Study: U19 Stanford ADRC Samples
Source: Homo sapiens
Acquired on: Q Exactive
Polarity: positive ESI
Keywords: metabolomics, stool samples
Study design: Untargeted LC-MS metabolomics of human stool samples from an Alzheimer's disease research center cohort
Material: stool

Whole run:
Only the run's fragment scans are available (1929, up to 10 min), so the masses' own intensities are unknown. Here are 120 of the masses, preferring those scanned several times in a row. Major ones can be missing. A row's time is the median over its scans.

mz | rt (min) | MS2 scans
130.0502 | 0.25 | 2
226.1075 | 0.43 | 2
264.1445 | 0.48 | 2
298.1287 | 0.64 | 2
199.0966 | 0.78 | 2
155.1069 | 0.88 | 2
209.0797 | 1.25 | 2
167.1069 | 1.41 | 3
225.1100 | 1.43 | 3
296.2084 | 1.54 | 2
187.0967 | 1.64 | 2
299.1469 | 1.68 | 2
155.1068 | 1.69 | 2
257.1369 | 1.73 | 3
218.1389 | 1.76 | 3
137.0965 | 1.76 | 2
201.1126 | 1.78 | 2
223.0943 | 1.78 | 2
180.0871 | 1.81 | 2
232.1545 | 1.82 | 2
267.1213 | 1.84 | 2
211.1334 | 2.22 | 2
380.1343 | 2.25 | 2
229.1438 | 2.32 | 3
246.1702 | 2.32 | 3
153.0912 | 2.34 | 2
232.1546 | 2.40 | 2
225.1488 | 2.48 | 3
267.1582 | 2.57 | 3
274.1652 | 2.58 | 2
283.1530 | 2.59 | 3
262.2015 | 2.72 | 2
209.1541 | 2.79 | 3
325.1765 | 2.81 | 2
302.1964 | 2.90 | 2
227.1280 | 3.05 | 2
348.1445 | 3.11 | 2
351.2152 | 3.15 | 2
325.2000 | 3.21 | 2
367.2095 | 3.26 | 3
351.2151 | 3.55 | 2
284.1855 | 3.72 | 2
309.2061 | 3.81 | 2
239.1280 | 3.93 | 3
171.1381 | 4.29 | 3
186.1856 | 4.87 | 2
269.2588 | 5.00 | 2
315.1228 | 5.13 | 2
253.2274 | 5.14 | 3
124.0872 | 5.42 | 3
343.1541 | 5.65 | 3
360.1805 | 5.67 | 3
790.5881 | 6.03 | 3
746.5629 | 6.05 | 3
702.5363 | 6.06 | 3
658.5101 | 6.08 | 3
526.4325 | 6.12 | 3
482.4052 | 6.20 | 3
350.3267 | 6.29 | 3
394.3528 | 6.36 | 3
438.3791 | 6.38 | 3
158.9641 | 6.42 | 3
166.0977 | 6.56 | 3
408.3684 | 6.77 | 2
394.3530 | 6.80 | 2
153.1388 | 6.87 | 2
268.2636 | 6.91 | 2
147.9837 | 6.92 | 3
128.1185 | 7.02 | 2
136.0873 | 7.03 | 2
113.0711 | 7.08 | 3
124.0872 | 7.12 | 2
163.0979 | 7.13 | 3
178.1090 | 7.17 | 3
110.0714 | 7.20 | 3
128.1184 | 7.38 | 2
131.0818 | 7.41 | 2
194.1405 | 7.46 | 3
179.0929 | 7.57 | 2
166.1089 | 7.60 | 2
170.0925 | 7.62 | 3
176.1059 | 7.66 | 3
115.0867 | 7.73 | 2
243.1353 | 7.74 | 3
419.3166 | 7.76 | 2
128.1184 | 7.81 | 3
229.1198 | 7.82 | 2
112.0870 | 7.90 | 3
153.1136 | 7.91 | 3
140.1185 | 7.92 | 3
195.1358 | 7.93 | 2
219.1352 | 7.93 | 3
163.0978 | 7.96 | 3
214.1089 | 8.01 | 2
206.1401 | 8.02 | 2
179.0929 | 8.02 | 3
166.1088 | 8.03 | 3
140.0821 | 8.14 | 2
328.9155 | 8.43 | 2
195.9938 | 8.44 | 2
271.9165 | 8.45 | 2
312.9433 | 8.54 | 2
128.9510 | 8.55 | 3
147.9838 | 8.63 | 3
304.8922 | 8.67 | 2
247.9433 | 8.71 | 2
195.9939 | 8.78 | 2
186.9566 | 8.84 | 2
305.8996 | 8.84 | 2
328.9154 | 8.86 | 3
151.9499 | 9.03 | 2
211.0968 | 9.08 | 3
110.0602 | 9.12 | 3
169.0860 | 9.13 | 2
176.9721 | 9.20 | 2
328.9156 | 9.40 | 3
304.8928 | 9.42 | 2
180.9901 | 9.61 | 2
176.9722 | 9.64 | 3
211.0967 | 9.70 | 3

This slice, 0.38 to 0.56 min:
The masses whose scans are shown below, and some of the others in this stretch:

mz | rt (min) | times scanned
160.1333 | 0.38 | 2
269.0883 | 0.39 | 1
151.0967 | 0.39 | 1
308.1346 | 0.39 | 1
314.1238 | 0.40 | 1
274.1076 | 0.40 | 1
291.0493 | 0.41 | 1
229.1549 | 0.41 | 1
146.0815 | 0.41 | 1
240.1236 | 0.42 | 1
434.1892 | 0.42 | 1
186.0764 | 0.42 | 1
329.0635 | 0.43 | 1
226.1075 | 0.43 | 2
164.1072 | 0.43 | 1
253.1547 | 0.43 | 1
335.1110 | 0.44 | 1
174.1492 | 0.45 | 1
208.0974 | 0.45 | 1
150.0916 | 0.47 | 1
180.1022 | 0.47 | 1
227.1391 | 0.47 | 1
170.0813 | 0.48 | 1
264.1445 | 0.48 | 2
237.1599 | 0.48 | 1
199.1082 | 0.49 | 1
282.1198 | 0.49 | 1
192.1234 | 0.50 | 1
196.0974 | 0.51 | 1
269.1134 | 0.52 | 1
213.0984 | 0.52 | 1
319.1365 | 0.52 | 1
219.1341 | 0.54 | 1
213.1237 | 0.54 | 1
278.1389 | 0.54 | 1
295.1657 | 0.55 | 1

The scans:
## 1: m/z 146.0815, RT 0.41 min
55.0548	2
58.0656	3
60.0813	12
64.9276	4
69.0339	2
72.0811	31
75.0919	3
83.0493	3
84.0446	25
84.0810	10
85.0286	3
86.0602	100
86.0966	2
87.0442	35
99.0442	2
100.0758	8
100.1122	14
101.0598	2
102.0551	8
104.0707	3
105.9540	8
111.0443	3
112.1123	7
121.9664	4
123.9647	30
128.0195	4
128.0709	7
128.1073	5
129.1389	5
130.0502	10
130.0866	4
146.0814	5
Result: The ion is C6H12NO3+. Estimated probability 1.00.
Annotated peaks: 60.0813 C3H10N+ (C3H2O3 lost); 72.0811 C4H10N+ (C2H2O3 lost); 84.0446 C4H6NO+ (C2H6O2 lost); 84.0810 C5H10N+ (CH2O3 lost); 86.0602 C4H8NO+ (C2H4O2 lost); 87.0442 C4H7O2+ (C2H5NO lost); 100.0758 C5H10NO+ (CH2O2 lost); 102.0551 C4H8NO2+ (C2H4O lost); 128.0709 C6H10NO2+ (H2O lost); 130.0502 C5H8NO3+ (CH4 lost); 146.0814 precursor

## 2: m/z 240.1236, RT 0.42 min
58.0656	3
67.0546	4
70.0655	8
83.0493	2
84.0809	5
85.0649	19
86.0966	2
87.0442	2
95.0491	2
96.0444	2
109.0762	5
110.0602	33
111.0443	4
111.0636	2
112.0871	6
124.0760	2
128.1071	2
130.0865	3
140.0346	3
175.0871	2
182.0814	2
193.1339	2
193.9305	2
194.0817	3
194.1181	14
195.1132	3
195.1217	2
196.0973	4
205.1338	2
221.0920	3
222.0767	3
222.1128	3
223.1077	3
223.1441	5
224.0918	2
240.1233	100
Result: Likely formula C12H17NO4 ([M+H]+, ion C12H18NO4+). Estimated probability 0.81.
Annotated peaks: 58.0656 C3H8N+; 67.0546 C5H7+; 70.0655 C4H8N+; 83.0493 C5H7O+; 84.0809 C5H10N+; 85.0649 C5H9O+; 86.0966 C5H12N+; 87.0442 C4H7O2+; 95.0491 C6H7O+; 96.0444 C5H6NO+; 110.0602 C6H8NO+; 111.0443 C6H7O2+; 124.0760 C7H10NO+; 128.1071 C7H14NO+; 130.0865 C6H12NO2+; 140.0346 C6H6NO3+; 182.0814 C9H12NO3+ (C3H6O lost); 194.0817 C10H12NO3+ (C2H6O lost); 194.1181 C11H16NO2+ (CH2O2 lost); 196.0973 C10H14NO3+ (C2H4O lost); 222.1128 C12H16NO3+ (H2O lost); 224.0918 C11H14NO4+ (CH4 lost); 240.1233 precursor

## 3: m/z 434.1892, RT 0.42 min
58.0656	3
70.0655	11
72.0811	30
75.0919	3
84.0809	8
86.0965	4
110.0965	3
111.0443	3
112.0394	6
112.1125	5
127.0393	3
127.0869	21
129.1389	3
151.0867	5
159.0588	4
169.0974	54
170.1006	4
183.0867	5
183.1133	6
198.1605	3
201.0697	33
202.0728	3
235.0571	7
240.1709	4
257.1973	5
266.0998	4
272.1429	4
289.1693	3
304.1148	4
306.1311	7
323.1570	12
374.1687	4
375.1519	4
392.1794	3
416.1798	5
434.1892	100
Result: Likely formula C17H31N5O4S2 ([M+H]+, ion C17H32N5O4S2+). Estimated probability 0.86. Likely class: Carboxylic acids and derivatives.
Annotated peaks: 58.0656 C3H8N+; 70.0655 C4H8N+; 72.0811 C4H10N+; 75.0919 C3H11N2+; 84.0809 C5H10N+; 86.0965 C5H12N+; 110.0965 C7H12N+; 111.0443 C6H7O2+; 112.0394 C5H6NO2+; 112.1125 C7H14N+; 127.0393 C6H7O3+; 127.0869 C6H11N2O+; 129.1389 C7H17N2+; 151.0867 C8H11N2O+; 159.0588 C6H11N2OS+; 169.0974 C8H13N2O2+; 183.1133 C9H15N2O2+; 198.1605 C10H20N3O+; 240.1709 C12H22N3O2+; 257.1973 C12H25N4O2+; 266.0998 C9H20N3O2S2+; 272.1429 C12H22N3O2S+; 289.1693 C12H25N4O2S+; 304.1148 C12H22N3O2S2+; 306.1311 C12H24N3O2S2+; 323.1570 C12H27N4O2S2+; 374.1687 C15H28N5O2S2+ (C2H4O2 lost); 375.1519 C15H27N4O3S2+ (C2H5NO lost); 392.1794 C15H30N5O3S2+ (C2H2O lost); 416.1798 C17H30N5O3S2+ (H2O lost); 434.1892 precursor

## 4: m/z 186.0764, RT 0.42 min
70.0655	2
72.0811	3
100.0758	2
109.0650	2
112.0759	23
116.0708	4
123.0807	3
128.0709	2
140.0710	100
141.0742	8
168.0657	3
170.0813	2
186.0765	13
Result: The ion is C8H12NO4+. Estimated probability 1.00.
Annotated peaks: 112.0759 C6H10NO+ (C2H2O3 lost); 116.0708 C5H10NO2+ (C3H2O2 lost); 140.0710 C7H10NO2+ (CH2O2 lost); 186.0765 precursor
Chance of each structure for C8H11NO4 [M+H]+: 1-(2-oxopropanoyl)pyrrolidine-2-carboxylic acid, CC(=O)C(=O)N1CCCC1C(=O)O (0.23); something else (0.77)

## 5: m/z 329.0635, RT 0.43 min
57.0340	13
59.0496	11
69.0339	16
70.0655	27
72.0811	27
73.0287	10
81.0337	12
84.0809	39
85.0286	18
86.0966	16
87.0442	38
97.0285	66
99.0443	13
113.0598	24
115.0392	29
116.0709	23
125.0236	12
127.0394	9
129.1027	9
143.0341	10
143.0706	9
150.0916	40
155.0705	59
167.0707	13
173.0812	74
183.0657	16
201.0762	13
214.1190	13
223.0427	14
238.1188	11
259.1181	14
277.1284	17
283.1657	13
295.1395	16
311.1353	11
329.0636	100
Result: Fragments with one fitting formula: 155.0705 C8H11O3+, 150.0916 C9H12NO+, 143.0706 C7H11O3+, 129.1027 C6H13N2O+, 127.0394 C6H7O3+, 125.0236 C6H5O3+, 116.0709 C5H10NO2+, 115.0392 C5H7O3+, 113.0598 C6H9O2+, 99.0443 C5H7O2+, 97.0285 C5H5O2+, 87.0442 C4H7O2+, 86.0966 C5H12N+, 85.0286 C4H5O2+, 84.0809 C5H10N+, 81.0337 C5H5O+, 73.0287 C3H5O2+, 72.0811 C4H10N+, 70.0655 C4H8N+, 69.0339 C4H5O+, 59.0496 C3H7O+, 57.0340 C3H5O+. Commonly read as 86.0966 (leucine or isoleucine immonium), 84.0809 (lysine or pipecolate immonium), 70.0655 (proline immonium), though other structures fit. Tentative formulas, best first: C13H17N2O4S2+ 0.15. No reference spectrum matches.

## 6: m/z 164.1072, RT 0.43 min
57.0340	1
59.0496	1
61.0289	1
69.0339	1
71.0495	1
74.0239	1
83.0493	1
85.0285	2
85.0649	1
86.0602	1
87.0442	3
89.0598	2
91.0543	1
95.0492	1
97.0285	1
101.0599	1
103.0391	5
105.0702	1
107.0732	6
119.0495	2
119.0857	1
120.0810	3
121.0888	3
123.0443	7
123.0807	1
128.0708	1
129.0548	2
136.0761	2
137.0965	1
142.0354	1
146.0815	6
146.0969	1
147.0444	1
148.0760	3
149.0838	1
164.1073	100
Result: Likely formula C10H13NO ([M+H]+, ion C10H14NO+). Estimated probability 0.93.
Annotated peaks: 57.0340 C3H5O+; 59.0496 C3H7O+; 69.0339 C4H5O+ (C6H9N lost); 71.0495 C4H7O+ (C6H7N lost); 83.0493 C5H7O+ (C5H7N lost); 85.0649 C5H9O+ (C5H5N lost); 86.0602 C4H8NO+ (C6H6 lost); 91.0543 C7H7+ (C3H7NO lost); 95.0492 C6H7O+ (C4H7N lost); 105.0702 C8H9+ (C2H5NO lost); 107.0732 C7H9N+•; 119.0495 C8H7O+ (C2H7N lost); 119.0857 C9H11+ (CH3NO lost); 120.0810 C8H10N+ (C2H4O lost); 121.0888 C8H11N+•; 123.0807 C8H11O+ (C2H3N lost); 136.0761 C8H10NO+ (C2H4 lost); 137.0965 C9H13O+ (HCN lost); 146.0969 C10H12N+ (H2O lost); 148.0760 C9H10NO+ (CH4 lost); 149.0838 C9H11NO+•; 164.1073 precursor

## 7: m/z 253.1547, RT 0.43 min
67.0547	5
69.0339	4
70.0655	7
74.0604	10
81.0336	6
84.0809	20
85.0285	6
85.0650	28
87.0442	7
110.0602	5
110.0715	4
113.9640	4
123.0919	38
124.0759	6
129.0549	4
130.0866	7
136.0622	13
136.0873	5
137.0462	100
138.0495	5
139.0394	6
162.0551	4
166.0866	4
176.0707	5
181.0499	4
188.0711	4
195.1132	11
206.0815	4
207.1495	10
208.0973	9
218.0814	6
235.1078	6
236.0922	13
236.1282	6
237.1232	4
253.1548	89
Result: The ion is C13H21N2O3+. A better scan would help confirm this.

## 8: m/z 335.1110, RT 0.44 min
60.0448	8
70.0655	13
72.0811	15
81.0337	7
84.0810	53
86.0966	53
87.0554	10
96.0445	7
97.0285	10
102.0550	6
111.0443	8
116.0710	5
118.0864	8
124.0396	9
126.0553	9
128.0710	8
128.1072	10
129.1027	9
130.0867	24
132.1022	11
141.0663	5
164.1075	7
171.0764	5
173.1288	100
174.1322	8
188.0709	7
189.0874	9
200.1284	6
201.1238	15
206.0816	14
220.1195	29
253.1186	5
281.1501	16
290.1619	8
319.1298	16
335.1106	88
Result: Fragments with one fitting formula: 173.1288 C8H17N2O2+, 164.1075 C10H14NO+, 141.0663 C6H9N2O2+, 132.1022 C6H14NO2+, 130.0867 C6H12NO2+, 129.1027 C6H13N2O+, 128.1072 C7H14NO+, 128.0710 C6H10NO2+, 126.0553 C6H8NO2+, 124.0396 C6H6NO2+, 118.0864 C5H12NO2+, 111.0443 C6H7O2+, 102.0550 C4H8NO2+, 97.0285 C5H5O2+, 96.0445 C5H6NO+, 87.0554 C3H7N2O+, 86.0966 C5H12N+, 84.0810 C5H10N+, 81.0337 C5H5O+, 72.0811 C4H10N+, 70.0655 C4H8N+, 60.0448 C2H6NO+. Commonly read as 86.0966 (leucine or isoleucine immonium), 84.0810 (lysine or pipecolate immonium), though other structures fit. Formula: undetermined. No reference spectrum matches.

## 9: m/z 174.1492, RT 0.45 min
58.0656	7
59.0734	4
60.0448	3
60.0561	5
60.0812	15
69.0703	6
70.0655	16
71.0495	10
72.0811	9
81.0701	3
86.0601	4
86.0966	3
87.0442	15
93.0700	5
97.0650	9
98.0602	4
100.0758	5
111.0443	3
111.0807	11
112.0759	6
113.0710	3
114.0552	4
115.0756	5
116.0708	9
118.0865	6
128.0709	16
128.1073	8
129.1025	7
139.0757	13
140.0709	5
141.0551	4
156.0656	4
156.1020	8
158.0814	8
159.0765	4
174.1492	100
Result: The ion is C9H20NO2+. Estimated probability 1.00.
Annotated peaks: 58.0656 C3H8N+; 60.0448 C2H6NO+; 60.0812 C3H10N+; 69.0703 C5H9+; 70.0655 C4H8N+; 71.0495 C4H7O+; 72.0811 C4H10N+; 81.0701 C6H9+; 86.0601 C4H8NO+ (C5H12O lost); 86.0966 C5H12N+ (C4H8O2 lost); 87.0442 C4H7O2+ (C5H13N lost); 93.0700 C7H9+; 97.0650 C6H9O+; 100.0758 C5H10NO+ (C4H10O lost); 111.0807 C7H11O+; 112.0759 C6H10NO+; 115.0756 C6H11O2+ (C3H9N lost); 116.0708 C5H10NO2+ (C4H10 lost); 118.0865 C5H12NO2+ (C4H8 lost); 128.1073 C7H14NO+ (C2H6O lost); 174.1492 precursor

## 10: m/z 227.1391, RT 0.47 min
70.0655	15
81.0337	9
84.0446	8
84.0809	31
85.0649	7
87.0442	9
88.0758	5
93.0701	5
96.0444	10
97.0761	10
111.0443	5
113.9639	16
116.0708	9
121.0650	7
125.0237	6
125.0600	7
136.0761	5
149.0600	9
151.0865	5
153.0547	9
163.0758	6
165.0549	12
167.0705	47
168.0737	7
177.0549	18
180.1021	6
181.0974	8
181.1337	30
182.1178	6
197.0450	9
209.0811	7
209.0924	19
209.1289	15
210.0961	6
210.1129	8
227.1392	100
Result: Likely formula C11H18N2O3 ([M+H]+, ion C11H19N2O3+). Estimated probability 0.84.
Annotated peaks: 70.0655 C4H8N+; 81.0337 C5H5O+; 84.0446 C4H6NO+; 84.0809 C5H10N+; 85.0649 C5H9O+; 87.0442 C4H7O2+; 88.0758 C4H10NO+; 93.0701 C7H9+; 96.0444 C5H6NO+; 97.0761 C5H9N2+; 111.0443 C6H7O2+; 116.0708 C5H10NO2+; 121.0650 C8H9O+; 125.0237 C6H5O3+; 125.0600 C7H9O2+; 136.0761 C8H10NO+ (C3H9NO2 lost); 149.0600 C9H9O2+; 151.0865 C8H11N2O+ (C3H8O2 lost); 153.0547 C8H9O3+ (C3H10N2 lost); 163.0758 C10H11O2+; 167.0705 C9H11O3+ (C2H8N2 lost); 180.1021 C10H14NO2+ (CH5NO lost); 181.0974 C9H13N2O2+ (C2H6O lost); 181.1337 C10H17N2O+ (CH2O2 lost); 182.1178 C10H16NO2+ (CH3NO lost); 209.1289 C11H17N2O2+ (H2O lost); 210.1129 C11H16NO3+ (NH3 lost); 227.1392 precursor

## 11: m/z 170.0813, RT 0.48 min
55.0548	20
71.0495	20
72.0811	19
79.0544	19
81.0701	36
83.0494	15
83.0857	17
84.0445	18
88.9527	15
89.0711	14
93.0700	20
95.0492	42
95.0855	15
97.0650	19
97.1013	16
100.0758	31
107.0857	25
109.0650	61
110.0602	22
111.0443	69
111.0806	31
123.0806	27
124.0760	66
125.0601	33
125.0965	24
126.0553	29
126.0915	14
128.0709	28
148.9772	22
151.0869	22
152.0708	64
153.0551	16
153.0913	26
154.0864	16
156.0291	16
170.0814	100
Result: The ion is C8H12NO3+. Estimated probability 0.99.
Annotated peaks: 55.0548 C4H7+; 71.0495 C4H7O+ (C4H5NO2 lost); 72.0811 C4H10N+ (C4H2O3 lost); 79.0544 C6H7+ (C2H5NO3 lost); 81.0701 C6H9+ (C2H3NO3 lost); 83.0494 C5H7O+ (C3H5NO2 lost); 83.0857 C6H11+ (C2HNO3 lost); 84.0445 C4H6NO+ (C4H6O2 lost); 93.0700 C7H9+ (CH3NO3 lost); 95.0492 C6H7O+ (C2H5NO2 lost); 95.0855 C7H11+ (CHNO3 lost); 97.0650 C6H9O+ (C2H3NO2 lost); 100.0758 C5H10NO+ (C3H2O2 lost); 109.0650 C7H9O+ (CH3NO2 lost); 110.0602 C6H8NO+ (C2H4O2 lost); 111.0443 C6H7O2+ (C2H5NO lost); 111.0806 C7H11O+ (CHNO2 lost); 124.0760 C7H10NO+ (CH2O2 lost); 125.0601 C7H9O2+ (CH3NO lost); 126.0553 C6H8NO2+ (C2H4O lost); 126.0915 C7H12NO+ (CO2 lost); 128.0709 C6H10NO2+ (C2H2O lost); 152.0708 C8H10NO2+ (H2O lost); 153.0551 C8H9O3+ (NH3 lost); 170.0814 precursor

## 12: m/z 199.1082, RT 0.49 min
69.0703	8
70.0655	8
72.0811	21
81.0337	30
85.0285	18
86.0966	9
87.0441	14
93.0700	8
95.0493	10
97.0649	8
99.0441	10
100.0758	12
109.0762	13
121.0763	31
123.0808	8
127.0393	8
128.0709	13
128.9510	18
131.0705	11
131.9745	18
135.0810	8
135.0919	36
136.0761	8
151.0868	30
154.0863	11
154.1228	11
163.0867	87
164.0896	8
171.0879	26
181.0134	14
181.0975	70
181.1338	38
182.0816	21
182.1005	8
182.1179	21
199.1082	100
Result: Likely formula C9H14N2O3 ([M+H]+, ion C9H15N2O3+). Estimated probability 0.93.
Annotated peaks: 69.0703 C5H9+; 70.0655 C4H8N+; 72.0811 C4H10N+; 81.0337 C5H5O+; 85.0285 C4H5O2+; 86.0966 C5H12N+; 87.0441 C4H7O2+; 93.0700 C7H9+; 95.0493 C6H7O+; 97.0649 C6H9O+; 99.0441 C5H7O2+; 100.0758 C5H10NO+ (C4H5NO2 lost); 109.0762 C6H9N2+ (C3H6O3 lost); 121.0763 C7H9N2+ (C2H6O3 lost); 127.0393 C6H7O3+ (C3H8N2 lost); 128.0709 C6H10NO2+ (C3H5NO lost); 131.0705 C6H11O3+ (C3H4N2 lost); 135.0919 C8H11N2+ (CH2O2 + H2O lost); 136.0761 C8H10NO+ (CH5NO2 lost); 151.0868 C8H11N2O+ (CH4O2 lost); 154.0863 C8H12NO2+ (CH3NO lost); 163.0867 C9H11N2O+ (2 H2O lost); 181.0975 C9H13N2O2+ (H2O lost); 182.0816 C9H12NO3+ (NH3 lost); 199.1082 precursor
Chance of each structure for C9H14N2O3 [M+H]+: 2-Methyl-3-(2',3',4'-trihydroxybutyl)pyrazine, Cc1nccnc1CC(O)C(O)CO (0.36); 4-(6-methylpyrazin-2-yl)butane-1,2,3-triol, Cc1cncc(CC(O)C(O)CO)n1 (0.13); something else (0.51)

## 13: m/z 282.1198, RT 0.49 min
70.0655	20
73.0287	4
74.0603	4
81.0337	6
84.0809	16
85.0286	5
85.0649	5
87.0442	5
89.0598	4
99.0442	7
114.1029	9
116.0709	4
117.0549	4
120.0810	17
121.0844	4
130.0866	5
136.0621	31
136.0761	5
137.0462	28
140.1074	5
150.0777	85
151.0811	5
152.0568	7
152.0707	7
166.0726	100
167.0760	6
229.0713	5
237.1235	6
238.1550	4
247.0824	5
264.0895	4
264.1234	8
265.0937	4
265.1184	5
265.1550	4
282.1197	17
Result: The ion is C11H16N5O4+. Estimated probability 0.97. Likely class: Purine nucleosides.
Annotated peaks: 70.0655 C4H8N+; 73.0287 C3H5O2+; 81.0337 C5H5O+; 84.0809 C5H10N+; 85.0286 C4H5O2+; 85.0649 C5H9O+; 87.0442 C4H7O2+; 89.0598 C4H9O2+; 99.0442 C5H7O2+; 114.1029 C5H12N3+; 116.0709 C5H10NO2+; 117.0549 C5H9O3+; 120.0810 C8H10N+; 130.0866 C6H12NO2+; 136.0621 C5H6N5+; 136.0761 C8H10NO+; 137.0462 C5H5N4O+; 140.1074 C8H14NO+; 150.0777 C6H8N5+; 152.0568 C5H6N5O+; 152.0707 C8H10NO2+; 166.0726 C6H8N5O+; 247.0824 C11H11N4O3+ (H2O + NH3 lost); 282.1197 precursor

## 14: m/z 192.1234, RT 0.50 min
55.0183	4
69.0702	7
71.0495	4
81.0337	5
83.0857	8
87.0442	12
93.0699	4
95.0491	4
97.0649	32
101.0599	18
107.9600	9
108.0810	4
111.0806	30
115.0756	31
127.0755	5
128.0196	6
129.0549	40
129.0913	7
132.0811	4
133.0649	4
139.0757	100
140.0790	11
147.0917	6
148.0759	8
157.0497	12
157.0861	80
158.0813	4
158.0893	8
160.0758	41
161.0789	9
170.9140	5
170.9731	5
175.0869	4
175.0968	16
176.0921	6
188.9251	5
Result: Likely formula C8H14O4 ([M+NH4]+, ion C8H18NO4+). Estimated probability 0.95.
Annotated peaks: 69.0702 C5H9+; 71.0495 C4H7O+; 81.0337 C5H5O+; 83.0857 C6H11+; 87.0442 C4H7O2+; 93.0699 C7H9+; 95.0491 C6H7O+; 97.0649 C6H9O+; 101.0599 C5H9O2+ (C3H9NO2 lost); 111.0806 C7H11O+; 115.0756 C6H11O2+ (C2H7NO2 lost); 127.0755 C7H11O2+; 129.0549 C6H9O3+; 129.0913 C7H13O2+ (CH5NO2 lost); 139.0757 C8H11O2+ (2 H2O + NH3 lost); 157.0861 C8H13O3+ (H2O + NH3 lost); 175.0968 C8H15O4+ (NH3 lost); 176.0921 C7H14NO4+ (CH4 lost)

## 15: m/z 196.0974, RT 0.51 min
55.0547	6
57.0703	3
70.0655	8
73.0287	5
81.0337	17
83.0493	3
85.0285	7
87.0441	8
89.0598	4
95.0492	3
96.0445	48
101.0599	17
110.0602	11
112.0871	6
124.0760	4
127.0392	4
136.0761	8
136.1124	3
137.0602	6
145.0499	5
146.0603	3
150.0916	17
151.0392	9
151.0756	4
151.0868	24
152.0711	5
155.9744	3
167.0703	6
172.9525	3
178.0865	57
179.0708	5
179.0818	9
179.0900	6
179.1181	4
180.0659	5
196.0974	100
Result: The ion is C10H14NO3+. Estimated probability 0.99.
Annotated peaks: 55.0547 C4H7+; 57.0703 C4H9+; 70.0655 C4H8N+; 73.0287 C3H5O2+; 81.0337 C5H5O+; 83.0493 C5H7O+; 85.0285 C4H5O2+; 87.0441 C4H7O2+; 89.0598 C4H9O2+; 95.0492 C6H7O+; 96.0445 C5H6NO+; 101.0599 C5H9O2+ (C5H5NO lost); 110.0602 C6H8NO+ (C4H6O2 lost); 124.0760 C7H10NO+ (C3H4O2 lost); 127.0392 C6H7O3+ (C4H7N lost); 136.0761 C8H10NO+ (C2H4O2 lost); 137.0602 C8H9O2+ (C2H5NO lost); 146.0603 C9H8NO+; 150.0916 C9H12NO+ (CH2O2 lost); 151.0392 C8H7O3+ (C2H7N lost); 151.0756 C9H11O2+ (CH3NO lost); 152.0711 C8H10NO2+ (C2H4O lost); 167.0703 C9H11O3+ (CH3N lost); 178.0865 C10H12NO2+ (H2O lost); 179.0708 C10H11O3+ (NH3 lost); 180.0659 C9H10NO3+ (CH4 lost); 196.0974 precursor

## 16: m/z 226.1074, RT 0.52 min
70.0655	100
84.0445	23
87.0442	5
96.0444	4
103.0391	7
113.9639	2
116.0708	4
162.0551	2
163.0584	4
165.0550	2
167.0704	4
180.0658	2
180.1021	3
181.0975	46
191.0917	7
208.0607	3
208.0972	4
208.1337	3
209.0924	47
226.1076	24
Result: The ion is C11H16NO4+. Estimated probability 0.99. Likely class: Carboxylic acids and derivatives.
Annotated peaks: 70.0655 C4H8N+; 84.0445 C4H6NO+; 87.0442 C4H7O2+; 103.0391 C4H7O3+; 116.0708 C5H10NO2+; 208.0972 C11H14NO3+ (H2O lost); 226.1076 precursor

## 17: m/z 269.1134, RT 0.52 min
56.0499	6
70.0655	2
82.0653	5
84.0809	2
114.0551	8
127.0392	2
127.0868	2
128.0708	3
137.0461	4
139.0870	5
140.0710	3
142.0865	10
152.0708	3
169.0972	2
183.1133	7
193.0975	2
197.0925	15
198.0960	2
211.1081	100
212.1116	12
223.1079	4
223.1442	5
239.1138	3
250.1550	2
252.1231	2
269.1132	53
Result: Likely formula C12H16N2O5 ([M+H]+, ion C12H17N2O5+). Estimated probability 0.87.
Annotated peaks: 56.0499 C3H6N+; 82.0653 C5H8N+; 114.0551 C5H8NO2+; 139.0870 C7H11N2O+; 142.0865 C7H12NO2+; 183.1133 C9H15N2O2+ (C3H2O3 lost); 197.0925 C9H13N2O3+ (C3H4O2 lost); 211.1081 C10H15N2O3+ (C2H2O2 lost); 223.1079 C11H15N2O3+ (CH2O2 lost); 269.1132 precursor

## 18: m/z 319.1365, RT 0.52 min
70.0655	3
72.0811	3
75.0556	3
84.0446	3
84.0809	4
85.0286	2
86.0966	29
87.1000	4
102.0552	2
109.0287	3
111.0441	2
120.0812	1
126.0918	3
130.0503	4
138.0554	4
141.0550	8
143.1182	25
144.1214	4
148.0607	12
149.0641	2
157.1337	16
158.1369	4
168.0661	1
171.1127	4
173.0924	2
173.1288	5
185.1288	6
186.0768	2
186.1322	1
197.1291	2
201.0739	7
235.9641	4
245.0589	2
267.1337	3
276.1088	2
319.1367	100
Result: Fragments with one fitting formula: 173.1288 C8H17N2O2+, 173.0924 C7H13N2O3+, 168.0661 C8H10NO3+, 157.1337 C8H17N2O+, 143.1182 C7H15N2O+, 141.0550 C7H9O3+, 138.0554 C7H8NO2+, 130.0503 C5H8NO3+, 126.0918 C7H12NO+, 120.0812 C8H10N+, 111.0441 C6H7O2+, 109.0287 C6H5O2+, 102.0552 C4H8NO2+, 86.0966 C5H12N+, 85.0286 C4H5O2+, 84.0809 C5H10N+, 84.0446 C4H6NO+, 75.0556 C2H7N2O+, 72.0811 C4H10N+, 70.0655 C4H8N+. Commonly read as 86.0966 (leucine or isoleucine immonium), though other structures fit. Tentative formulas, best first: C10H19N6O6+ 0.16. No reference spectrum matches.

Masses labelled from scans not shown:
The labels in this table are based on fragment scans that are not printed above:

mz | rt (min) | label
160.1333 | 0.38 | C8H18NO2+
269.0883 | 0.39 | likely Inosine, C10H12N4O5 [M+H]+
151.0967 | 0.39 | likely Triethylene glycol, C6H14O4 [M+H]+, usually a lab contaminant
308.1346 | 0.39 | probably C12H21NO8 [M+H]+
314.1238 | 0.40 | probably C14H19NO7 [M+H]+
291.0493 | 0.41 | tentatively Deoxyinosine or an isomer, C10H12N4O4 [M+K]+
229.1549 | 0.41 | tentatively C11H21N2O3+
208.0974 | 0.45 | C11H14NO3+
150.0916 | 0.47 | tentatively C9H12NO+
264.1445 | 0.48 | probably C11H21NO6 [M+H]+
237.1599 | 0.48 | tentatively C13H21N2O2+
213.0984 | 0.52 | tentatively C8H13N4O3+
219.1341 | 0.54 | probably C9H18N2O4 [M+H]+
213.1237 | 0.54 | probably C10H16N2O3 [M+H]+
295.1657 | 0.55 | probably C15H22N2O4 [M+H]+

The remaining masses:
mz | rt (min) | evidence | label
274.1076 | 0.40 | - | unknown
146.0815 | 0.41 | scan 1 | C6H12NO3+
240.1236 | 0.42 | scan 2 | probably C12H17NO4 [M+H]+
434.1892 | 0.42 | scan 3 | probably C17H31N5O4S2 [M+H]+
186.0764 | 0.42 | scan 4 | C8H12NO4+
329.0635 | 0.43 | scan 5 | unknown
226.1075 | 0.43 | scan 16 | C11H16NO4+
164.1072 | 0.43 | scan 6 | probably C10H13NO [M+H]+
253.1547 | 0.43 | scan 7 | probably C13H21N2O3+
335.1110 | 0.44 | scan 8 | unknown
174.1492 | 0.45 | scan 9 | C9H20NO2+
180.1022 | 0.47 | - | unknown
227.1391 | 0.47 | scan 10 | probably C11H18N2O3 [M+H]+
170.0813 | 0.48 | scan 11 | C8H12NO3+
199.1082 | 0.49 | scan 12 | probably C9H14N2O3 [M+H]+
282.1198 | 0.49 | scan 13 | C11H16N5O4+
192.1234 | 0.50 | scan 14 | probably C8H14O4 [M+NH4]+
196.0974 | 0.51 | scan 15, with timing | probably [M+H-NH3]+ of the molecule that gives 213.1237 (C10H16N2O3)
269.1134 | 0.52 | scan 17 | probably C12H16N2O5 [M+H]+
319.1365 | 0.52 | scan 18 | unknown
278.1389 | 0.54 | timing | probably [M+H-NH3]+ of the molecule that gives 295.1657 (C15H22N2O4)

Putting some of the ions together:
- At 0.54 min, 2 masses probably come from one molecule, C10H16N2O3: 213.1237 [M+H]+ and 196.0974 [M+H-NH3]+.
- At 0.55 min, 2 masses probably come from one molecule, C15H22N2O4: 295.1657 [M+H]+ and 278.1389 [M+H-NH3]+.